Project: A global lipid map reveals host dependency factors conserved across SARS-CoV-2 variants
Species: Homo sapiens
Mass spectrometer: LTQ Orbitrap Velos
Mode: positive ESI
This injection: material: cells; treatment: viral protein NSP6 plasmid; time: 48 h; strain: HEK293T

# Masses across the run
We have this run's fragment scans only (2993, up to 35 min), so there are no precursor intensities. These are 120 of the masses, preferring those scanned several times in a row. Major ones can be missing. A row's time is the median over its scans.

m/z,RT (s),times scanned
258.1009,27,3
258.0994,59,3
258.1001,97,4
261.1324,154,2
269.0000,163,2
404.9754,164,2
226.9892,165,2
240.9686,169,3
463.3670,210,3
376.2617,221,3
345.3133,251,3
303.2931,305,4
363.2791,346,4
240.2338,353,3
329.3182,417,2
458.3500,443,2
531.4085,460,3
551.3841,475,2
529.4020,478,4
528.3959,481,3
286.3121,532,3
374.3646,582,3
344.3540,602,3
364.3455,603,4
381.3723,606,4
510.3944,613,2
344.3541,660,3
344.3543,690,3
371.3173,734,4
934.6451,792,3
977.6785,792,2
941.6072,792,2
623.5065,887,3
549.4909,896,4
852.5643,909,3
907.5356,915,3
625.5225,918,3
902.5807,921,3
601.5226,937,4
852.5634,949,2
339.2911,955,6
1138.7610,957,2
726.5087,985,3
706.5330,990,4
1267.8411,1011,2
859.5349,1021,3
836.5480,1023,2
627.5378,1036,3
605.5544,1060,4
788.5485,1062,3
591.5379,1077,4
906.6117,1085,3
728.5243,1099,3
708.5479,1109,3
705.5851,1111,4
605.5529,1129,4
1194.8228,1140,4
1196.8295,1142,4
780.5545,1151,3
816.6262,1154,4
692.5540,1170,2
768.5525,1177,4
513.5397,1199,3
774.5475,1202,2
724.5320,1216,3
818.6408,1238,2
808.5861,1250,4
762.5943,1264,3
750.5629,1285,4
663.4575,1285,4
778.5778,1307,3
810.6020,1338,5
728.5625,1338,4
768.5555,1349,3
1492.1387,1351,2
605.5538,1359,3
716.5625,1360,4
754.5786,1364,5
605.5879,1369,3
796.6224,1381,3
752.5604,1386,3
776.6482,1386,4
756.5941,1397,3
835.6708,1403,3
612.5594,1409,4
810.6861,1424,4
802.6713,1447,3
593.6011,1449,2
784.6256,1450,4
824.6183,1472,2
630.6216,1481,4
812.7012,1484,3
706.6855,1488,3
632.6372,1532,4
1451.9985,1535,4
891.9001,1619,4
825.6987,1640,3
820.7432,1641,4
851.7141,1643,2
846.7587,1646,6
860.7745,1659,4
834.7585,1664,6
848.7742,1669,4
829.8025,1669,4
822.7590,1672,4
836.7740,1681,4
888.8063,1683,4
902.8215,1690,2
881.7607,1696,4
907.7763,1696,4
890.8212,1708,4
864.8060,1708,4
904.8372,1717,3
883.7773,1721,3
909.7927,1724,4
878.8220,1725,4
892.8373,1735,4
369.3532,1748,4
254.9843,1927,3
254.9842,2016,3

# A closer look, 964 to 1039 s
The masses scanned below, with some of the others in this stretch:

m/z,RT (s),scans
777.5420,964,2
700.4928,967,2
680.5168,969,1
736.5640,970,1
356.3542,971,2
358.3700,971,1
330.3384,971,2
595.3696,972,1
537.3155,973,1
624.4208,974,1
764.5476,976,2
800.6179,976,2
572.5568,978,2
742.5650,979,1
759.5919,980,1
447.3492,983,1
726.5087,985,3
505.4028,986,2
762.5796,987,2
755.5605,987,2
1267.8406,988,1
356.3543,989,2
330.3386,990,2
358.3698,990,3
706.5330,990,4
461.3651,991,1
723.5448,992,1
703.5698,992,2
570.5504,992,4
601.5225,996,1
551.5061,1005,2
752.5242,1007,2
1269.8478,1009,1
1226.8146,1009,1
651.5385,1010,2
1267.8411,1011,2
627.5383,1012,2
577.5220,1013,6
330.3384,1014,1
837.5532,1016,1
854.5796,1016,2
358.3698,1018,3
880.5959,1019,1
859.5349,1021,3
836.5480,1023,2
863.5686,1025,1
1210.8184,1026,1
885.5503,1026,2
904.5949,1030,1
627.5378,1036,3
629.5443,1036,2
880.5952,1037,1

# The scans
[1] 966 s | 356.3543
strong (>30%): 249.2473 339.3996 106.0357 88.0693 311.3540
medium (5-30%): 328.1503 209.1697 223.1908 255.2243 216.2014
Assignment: The ion is C22H46NO2+. Much of the strong signal is not assigned to this ion.

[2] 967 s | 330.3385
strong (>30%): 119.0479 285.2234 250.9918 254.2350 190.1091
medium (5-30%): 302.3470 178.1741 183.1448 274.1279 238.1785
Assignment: Best ion formula, uncertain: C20H44NO2+. Much of the strong signal is not assigned to this ion.

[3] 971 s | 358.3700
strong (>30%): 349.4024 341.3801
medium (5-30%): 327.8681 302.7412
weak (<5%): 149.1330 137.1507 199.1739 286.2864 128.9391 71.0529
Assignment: Best ion formula, uncertain: C22H48NO2+.

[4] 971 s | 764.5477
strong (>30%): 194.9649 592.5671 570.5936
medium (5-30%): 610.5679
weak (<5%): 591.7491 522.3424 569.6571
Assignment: Best ion formula, uncertain: C40H79NO10P+. A better scan would help confirm this.

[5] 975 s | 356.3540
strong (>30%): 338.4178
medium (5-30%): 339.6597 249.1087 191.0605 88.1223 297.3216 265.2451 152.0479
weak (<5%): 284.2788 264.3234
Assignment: The ion is C22H46NO2+. Much of the strong signal is not assigned to this ion.

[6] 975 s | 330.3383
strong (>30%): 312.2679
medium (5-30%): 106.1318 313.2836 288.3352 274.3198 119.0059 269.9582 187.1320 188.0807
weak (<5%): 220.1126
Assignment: Best ion formula, uncertain: C20H44NO2+. Much of the strong signal is not assigned to this ion.

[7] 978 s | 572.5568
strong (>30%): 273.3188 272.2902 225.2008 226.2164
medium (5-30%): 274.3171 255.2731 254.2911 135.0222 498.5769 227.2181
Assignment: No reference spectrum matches. Formula: undetermined.

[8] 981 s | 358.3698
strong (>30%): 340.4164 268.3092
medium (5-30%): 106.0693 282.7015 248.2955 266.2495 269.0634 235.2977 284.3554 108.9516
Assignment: Best ion formula, uncertain: C22H48NO2+.

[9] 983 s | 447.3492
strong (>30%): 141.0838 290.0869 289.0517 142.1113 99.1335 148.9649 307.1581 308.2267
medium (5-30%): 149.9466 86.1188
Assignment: The ion is C28H47O4+. A better scan would help confirm this. Much of the strong signal is not assigned to this ion.

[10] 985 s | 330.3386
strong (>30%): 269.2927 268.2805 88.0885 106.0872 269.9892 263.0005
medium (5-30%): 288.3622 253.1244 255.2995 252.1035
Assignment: Best ion formula, uncertain: C20H44NO2+. Much of the strong signal is not assigned to this ion.

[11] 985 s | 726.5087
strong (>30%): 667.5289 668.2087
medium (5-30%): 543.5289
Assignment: Best ion formula, uncertain: C38H74NNaO8P+. A better scan would help confirm this. Much of the strong signal is not assigned to this ion.

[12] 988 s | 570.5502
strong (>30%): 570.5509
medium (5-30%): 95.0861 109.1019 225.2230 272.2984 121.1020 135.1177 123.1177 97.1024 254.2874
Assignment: Best ion formula, uncertain: C35H72NO4+. A better scan would help confirm this.
Peak formulas, by exact mass: 95.0861 C7H11+ | 97.1024 C7H13+ | 109.1019 C8H13+ | 121.1020 C9H13+ | 123.1177 C9H15+ | 135.1177 C10H15+ | 225.2230 C15H29O+ | 570.5509 precursor

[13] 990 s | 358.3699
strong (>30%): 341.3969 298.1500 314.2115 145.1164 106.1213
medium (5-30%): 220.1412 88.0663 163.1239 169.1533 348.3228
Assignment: Best ion formula, uncertain: C22H48NO2+.

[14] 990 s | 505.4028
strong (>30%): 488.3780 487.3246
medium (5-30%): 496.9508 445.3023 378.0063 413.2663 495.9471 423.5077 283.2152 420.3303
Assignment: Best ion formula, uncertain: C30H53N2O4+.

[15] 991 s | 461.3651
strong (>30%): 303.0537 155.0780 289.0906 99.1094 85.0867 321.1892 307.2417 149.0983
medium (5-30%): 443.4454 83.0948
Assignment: Best ion formula, uncertain: C29H49O4+. A better scan would help confirm this. Much of the strong signal is not assigned to this ion.

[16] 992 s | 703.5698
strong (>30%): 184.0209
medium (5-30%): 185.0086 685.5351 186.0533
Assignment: Best ion formula, uncertain: C47H75O4+. A better scan would help confirm this. Much of the strong signal is not assigned to this ion.

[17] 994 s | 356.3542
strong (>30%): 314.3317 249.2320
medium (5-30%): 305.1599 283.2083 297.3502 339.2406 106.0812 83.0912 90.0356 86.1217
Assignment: The ion is C22H46NO2+. Much of the strong signal is not assigned to this ion.

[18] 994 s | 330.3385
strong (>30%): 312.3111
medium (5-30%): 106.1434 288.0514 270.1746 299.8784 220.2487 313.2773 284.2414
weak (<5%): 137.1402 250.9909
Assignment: Best ion formula, uncertain: C20H44NO2+. Much of the strong signal is not assigned to this ion.

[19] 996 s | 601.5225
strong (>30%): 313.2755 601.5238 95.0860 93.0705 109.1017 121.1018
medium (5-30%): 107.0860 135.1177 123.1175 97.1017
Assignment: Best ion formula, uncertain: C39H69O4+.
Peak formulas, by exact mass: 93.0705 C7H9+ | 95.0860 C7H11+ | 97.1017 C7H13+ | 107.0860 C8H11+ | 109.1017 C8H13+ | 121.1018 C9H13+ | 123.1175 C9H15+ | 135.1177 C10H15+ | 313.2755 C19H37O3+ | 601.5238 precursor

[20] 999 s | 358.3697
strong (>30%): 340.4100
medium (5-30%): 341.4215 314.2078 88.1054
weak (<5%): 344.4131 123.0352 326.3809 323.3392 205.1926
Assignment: The ion is C22H48NO2+. Much of the strong signal is not assigned to this ion.

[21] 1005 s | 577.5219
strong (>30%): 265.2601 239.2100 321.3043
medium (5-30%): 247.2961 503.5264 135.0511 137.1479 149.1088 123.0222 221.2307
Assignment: Best ion formula, uncertain: C37H69O4+. A better scan would help confirm this. Much of the strong signal is not assigned to this ion.

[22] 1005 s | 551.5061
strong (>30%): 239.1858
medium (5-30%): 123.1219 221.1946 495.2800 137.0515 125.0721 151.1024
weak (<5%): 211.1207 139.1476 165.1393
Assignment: Best ion formula, uncertain: C35H67O4+. A better scan would help confirm this. Much of the strong signal is not assigned to this ion.

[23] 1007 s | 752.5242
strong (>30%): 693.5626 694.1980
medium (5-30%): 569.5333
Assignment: The ion is C40H76NNaO8P+. A better scan would help confirm this. Much of the strong signal is not assigned to this ion.

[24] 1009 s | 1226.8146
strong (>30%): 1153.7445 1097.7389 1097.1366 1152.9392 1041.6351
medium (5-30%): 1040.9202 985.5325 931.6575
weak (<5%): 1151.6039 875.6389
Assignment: Best ion formula, uncertain: C61H109N11NaO13+.

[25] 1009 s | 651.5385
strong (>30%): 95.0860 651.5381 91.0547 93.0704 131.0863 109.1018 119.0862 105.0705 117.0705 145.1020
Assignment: Likely formula C43H72O5 ([M+H-H2O]+, ion C43H71O4+). Likely class: Glycerolipids.
Peak formulas, by exact mass: 91.0547 C7H7+ | 93.0704 C7H9+ | 95.0860 C7H11+ | 105.0705 C8H9+ | 109.1018 C8H13+ | 117.0705 C9H9+ | 119.0862 C9H11+ | 131.0863 C10H11+ | 145.1020 C11H13+ | 651.5381 precursor

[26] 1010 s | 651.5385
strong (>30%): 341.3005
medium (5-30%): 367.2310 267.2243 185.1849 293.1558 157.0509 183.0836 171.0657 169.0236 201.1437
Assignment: The ion is C43H71O4+. A better scan would help confirm this. Much of the strong signal is not assigned to this ion.

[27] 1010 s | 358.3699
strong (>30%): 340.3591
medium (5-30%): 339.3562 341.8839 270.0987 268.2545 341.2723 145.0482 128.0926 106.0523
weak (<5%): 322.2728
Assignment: The ion is C22H48NO2+.
Peak formulas, by exact mass: 340.3591 C22H46NO+ (loss of H2O)

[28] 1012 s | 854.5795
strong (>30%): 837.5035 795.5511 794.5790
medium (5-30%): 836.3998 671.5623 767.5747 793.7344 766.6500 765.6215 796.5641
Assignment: Best ion formula, uncertain: C43H85NO13P+. A better scan would help confirm this.

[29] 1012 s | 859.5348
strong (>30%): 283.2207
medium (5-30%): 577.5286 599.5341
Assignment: Likely formula C43H81O13P ([M+Na]+, ion C43H81NaO13P+). A better scan would help confirm this.

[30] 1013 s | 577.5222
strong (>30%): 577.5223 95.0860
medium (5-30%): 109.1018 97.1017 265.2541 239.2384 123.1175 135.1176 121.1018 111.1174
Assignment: The ion is C37H69O4+. Likely class: Glycerolipids.
Peak formulas, by exact mass: 95.0860 C7H11+ | 97.1017 C7H13+ | 109.1018 C8H13+ | 111.1174 C8H15+ | 121.1018 C9H13+ | 123.1175 C9H15+ | 135.1176 C10H15+ | 239.2384 C16H31O+ | 265.2541 C18H33O+ | 577.5223 precursor

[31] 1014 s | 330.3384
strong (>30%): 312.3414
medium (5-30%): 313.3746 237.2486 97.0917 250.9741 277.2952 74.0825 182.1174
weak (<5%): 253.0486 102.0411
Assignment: Best ion formula, uncertain: C20H44NO2+. Much of the strong signal is not assigned to this ion.

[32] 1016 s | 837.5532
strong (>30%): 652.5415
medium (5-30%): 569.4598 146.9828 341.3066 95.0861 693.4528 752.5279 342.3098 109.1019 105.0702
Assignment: Elutes with scan 29, and together they fit one molecule, C43H81O13P, as [M+Na]+ there and [M+H]+ here. From this scan alone: The ion is C46H79NO10P+. The selected precursor is its M+1 isotope peak.

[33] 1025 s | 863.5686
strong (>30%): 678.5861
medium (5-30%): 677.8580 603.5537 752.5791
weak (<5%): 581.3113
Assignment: Best ion formula, uncertain: C45H84O13P+. This ion alone may not settle the call.

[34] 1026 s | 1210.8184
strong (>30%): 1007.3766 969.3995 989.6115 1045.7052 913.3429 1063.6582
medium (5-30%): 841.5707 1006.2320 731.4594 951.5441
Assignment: Best ion formula, uncertain: C61H109N11NaO12+. A better scan would help confirm this.
Peak formulas, by exact mass: 951.5441 C48H76N6NaO12+
Possible structures for C61H109N11O12 [M+Na]+ (probability): Cyclosporin B, CC=CCC(C)C(O)C1C(=O)NC(C)C(=O)N(C)CC(=O)N(C)C(CC(C)C)C(=O)NC(C(C)C)C(=O)N(C)C(CC(C)C)C(=O)NC(C)C(=O)NC(C)C(=O)N(C)C(CC(C)C)C(=O)N(C)C(CC(C)C)C(=O)N(C)C(C(C)C)C(=O)N1C, p=9% | Cyclosporin E, CC=CCC(C)C(O)C1C(=O)NC(CC)C(=O)N(C)CC(=O)N(C)C(CC(C)C)C(=O)NC(C(C)C)C(=O)N(C)C(CC(C)C)C(=O)NC(C)C(=O)NC(C)C(=O)N(C)C(CC(C)C)C(=O)N(C)C(CC(C)C)C(=O)NC(C(C)C)C(=O)N1C, p=5% | cyclosporin A metabolite M21, CC=CCC(C)C(O)C1C(=O)NC(CC)C(=O)N(C)CC(=O)NC(CC(C)C)C(=O)NC(C(C)C)C(=O)N(C)C(CC(C)C)C(=O)NC(C)C(=O)NC(C)C(=O)N(C)C(CC(C)C)C(=O)N(C)C(CC(C)C)C(=O)N(C)C(C(C)C)C(=O)N1C, p=4% | not listed, p=82%

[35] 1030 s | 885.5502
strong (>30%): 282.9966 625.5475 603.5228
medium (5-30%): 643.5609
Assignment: Best ion formula, uncertain: C45H83NaO13P+. A better scan would help confirm this.

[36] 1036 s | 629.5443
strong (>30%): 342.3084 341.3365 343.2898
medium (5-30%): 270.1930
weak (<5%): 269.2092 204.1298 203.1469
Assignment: Best ion formula, uncertain: C41H71O4+. The selected precursor is its M+2 isotope peak.

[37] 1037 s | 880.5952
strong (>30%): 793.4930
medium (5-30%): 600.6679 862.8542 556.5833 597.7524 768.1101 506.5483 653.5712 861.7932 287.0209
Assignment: Probably PI 36:2, C45H83O13P, as [M+NH4]+.
Peak formulas, by exact mass: 556.5833 C39H74N+ | 793.4930 C40H74O13P+ (loss of C5H13N)

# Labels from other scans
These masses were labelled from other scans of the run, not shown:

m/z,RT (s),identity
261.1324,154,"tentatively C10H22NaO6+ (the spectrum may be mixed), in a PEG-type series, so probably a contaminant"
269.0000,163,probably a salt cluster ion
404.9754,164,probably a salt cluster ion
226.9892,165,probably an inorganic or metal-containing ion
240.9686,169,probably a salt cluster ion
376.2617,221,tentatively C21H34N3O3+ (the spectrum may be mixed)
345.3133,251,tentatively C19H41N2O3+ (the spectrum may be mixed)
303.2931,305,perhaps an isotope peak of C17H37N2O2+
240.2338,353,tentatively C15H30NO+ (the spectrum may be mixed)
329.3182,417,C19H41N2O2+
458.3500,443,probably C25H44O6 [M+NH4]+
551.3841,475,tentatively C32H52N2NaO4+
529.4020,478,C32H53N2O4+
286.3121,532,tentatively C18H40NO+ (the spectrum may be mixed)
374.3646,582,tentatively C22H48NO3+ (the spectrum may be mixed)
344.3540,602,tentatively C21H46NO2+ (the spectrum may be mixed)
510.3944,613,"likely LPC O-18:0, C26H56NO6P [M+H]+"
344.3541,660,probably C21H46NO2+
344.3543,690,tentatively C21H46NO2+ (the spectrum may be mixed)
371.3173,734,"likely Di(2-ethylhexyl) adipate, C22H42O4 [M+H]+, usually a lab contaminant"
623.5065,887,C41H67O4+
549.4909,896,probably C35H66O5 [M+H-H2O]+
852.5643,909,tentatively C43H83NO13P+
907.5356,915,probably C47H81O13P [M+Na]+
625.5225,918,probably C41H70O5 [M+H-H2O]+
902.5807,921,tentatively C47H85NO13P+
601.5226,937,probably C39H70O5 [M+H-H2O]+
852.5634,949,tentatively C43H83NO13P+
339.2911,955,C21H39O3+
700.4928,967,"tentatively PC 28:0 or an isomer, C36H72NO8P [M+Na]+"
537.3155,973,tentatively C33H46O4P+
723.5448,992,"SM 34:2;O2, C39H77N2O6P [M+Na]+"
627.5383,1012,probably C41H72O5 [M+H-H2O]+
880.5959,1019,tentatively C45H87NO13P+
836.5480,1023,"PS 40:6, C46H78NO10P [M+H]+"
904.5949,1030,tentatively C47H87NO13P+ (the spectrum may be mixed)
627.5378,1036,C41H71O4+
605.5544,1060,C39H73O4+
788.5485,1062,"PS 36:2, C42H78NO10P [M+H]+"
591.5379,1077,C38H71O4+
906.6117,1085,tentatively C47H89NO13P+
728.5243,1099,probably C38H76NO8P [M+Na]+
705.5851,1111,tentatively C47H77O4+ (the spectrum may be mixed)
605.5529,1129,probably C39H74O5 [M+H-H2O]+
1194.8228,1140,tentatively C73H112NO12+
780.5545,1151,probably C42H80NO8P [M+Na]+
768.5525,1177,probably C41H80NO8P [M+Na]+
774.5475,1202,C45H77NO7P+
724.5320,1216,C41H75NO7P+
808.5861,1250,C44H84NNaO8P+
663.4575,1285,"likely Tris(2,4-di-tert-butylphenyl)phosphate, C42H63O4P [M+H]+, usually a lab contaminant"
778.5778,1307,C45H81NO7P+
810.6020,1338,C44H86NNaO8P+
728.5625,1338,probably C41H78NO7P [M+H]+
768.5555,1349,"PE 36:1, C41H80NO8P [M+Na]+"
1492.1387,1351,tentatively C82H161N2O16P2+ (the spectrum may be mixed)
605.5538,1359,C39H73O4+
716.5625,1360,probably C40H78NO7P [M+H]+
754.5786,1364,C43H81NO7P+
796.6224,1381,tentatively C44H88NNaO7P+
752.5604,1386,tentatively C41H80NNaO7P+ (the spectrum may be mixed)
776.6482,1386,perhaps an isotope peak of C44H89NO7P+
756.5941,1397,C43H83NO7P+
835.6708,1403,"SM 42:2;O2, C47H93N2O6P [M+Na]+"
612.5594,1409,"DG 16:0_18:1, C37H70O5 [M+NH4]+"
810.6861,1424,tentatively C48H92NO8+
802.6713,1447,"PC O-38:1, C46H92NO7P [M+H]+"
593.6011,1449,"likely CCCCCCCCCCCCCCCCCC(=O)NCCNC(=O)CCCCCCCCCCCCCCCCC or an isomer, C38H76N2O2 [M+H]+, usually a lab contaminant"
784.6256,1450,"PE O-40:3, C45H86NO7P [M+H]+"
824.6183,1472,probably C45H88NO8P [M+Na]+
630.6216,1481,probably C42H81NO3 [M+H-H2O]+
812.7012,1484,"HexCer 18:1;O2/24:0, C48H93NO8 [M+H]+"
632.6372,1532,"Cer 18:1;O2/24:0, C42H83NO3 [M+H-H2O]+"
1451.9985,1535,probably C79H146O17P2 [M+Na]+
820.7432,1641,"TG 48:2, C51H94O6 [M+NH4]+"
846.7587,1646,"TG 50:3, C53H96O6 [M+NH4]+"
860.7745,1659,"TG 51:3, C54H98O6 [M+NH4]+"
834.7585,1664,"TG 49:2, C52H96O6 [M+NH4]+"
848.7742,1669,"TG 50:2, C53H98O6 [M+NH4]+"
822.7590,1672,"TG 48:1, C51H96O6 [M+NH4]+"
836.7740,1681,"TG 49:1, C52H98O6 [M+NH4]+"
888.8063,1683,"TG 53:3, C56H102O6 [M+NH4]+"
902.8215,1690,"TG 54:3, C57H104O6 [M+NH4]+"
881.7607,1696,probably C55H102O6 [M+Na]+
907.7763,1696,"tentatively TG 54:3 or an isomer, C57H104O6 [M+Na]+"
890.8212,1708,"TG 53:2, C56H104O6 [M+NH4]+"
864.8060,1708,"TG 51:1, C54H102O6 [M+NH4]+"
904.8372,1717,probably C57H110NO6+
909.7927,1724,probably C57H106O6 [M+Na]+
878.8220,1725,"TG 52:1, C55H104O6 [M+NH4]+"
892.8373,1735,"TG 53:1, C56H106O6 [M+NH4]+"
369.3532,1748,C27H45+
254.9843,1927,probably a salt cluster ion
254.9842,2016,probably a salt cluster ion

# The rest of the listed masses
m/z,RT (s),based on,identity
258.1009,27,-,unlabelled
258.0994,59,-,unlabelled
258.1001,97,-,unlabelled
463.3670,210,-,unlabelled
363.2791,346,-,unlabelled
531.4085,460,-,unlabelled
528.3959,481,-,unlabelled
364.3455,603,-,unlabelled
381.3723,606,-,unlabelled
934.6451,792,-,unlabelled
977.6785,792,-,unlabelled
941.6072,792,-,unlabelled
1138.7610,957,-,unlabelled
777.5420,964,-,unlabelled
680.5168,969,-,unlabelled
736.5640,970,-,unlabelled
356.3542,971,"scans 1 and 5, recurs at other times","probably C22H46NO2+ (the spectrum may be mixed) (perhaps background, or a peak's tail)"
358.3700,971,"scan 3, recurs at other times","tentatively C22H48NO2+ (perhaps background, or a peak's tail)"
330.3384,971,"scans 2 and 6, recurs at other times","tentatively C20H44NO2+ (the spectrum may be mixed) (perhaps background, or a peak's tail)"
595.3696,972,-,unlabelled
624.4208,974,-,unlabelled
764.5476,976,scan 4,tentatively C40H79NO10P+
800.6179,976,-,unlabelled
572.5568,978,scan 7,unlabelled
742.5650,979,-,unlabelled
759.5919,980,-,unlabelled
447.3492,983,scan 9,probably C28H47O4+ (the spectrum may be mixed)
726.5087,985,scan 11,tentatively C38H74NNaO8P+ (the spectrum may be mixed)
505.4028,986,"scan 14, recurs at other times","tentatively C30H53N2O4+ (perhaps background, or a peak's tail)"
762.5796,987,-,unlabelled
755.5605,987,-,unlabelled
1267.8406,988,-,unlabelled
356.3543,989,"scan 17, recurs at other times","probably C22H46NO2+ (the spectrum may be mixed) (perhaps background, or a peak's tail)"
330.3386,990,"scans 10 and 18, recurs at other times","tentatively C20H44NO2+ (the spectrum may be mixed) (perhaps background, or a peak's tail)"
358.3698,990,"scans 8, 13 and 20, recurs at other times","tentatively C22H48NO2+ (perhaps background, or a peak's tail)"
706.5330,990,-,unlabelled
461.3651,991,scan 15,tentatively C29H49O4+ (the spectrum may be mixed)
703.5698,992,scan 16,tentatively C47H75O4+ (the spectrum may be mixed)
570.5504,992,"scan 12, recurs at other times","tentatively C35H72NO4+ (perhaps background, or a peak's tail)"
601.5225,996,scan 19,tentatively C39H69O4+
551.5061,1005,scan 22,tentatively C35H67O4+ (the spectrum may be mixed)
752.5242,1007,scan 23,probably C40H76NNaO8P+ (the spectrum may be mixed)
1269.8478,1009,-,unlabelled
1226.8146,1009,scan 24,tentatively C61H109N11NaO13+
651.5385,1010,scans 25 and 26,probably C43H72O5 [M+H-H2O]+
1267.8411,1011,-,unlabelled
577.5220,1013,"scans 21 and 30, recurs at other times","tentatively C37H69O4+ (the spectrum may be mixed) (perhaps background, or a peak's tail)"
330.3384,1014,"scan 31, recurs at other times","tentatively C20H44NO2+ (the spectrum may be mixed) (perhaps background, or a peak's tail)"
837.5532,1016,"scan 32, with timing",probably [M+H]+ of the molecule that gives 859.5349 (C43H81O13P)
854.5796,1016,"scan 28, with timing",probably [M+NH4]+ of the molecule that gives 859.5349 (C43H81O13P)
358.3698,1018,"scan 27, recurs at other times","C22H48NO2+ (perhaps background, or a peak's tail)"
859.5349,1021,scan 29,probably C43H81O13P [M+Na]+
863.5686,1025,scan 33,tentatively C45H84O13P+
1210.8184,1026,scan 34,tentatively C61H109N11NaO12+
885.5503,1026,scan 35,tentatively C45H83NaO13P+
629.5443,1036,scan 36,perhaps an isotope peak of C41H71O4+
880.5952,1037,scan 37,"likely PI 36:2, C45H83O13P [M+NH4]+"
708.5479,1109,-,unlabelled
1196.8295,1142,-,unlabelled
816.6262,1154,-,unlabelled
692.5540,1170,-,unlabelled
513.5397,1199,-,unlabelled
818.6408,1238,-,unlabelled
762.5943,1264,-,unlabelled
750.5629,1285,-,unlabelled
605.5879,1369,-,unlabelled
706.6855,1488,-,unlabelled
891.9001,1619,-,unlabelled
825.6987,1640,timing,probably [M+Na]+ of the molecule that gives 820.7432 (TG 48:2)
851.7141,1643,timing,probably [M+Na]+ of the molecule that gives 846.7587 (TG 50:3)
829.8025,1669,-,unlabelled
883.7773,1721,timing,probably [M+Na]+ of the molecule that gives 878.8220 (TG 52:1)

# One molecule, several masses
- At 1021 s, 3 masses probably come from one molecule, C43H81O13P: 859.5349 [M+Na]+, 837.5532 [M+H]+ and 854.5796 [M+NH4]+.
- At 1641 s, 2 masses probably come from one molecule, TG 48:2 (C51H94O6): 820.7432 [M+NH4]+ and 825.6987 [M+Na]+.
- At 1646 s, 2 masses probably come from one molecule, TG 50:3 (C53H96O6): 846.7587 [M+NH4]+ and 851.7141 [M+Na]+.
- At 1725 s, 2 masses probably come from one molecule, TG 52:1 (C55H104O6): 878.8220 [M+NH4]+ and 883.7773 [M+Na]+.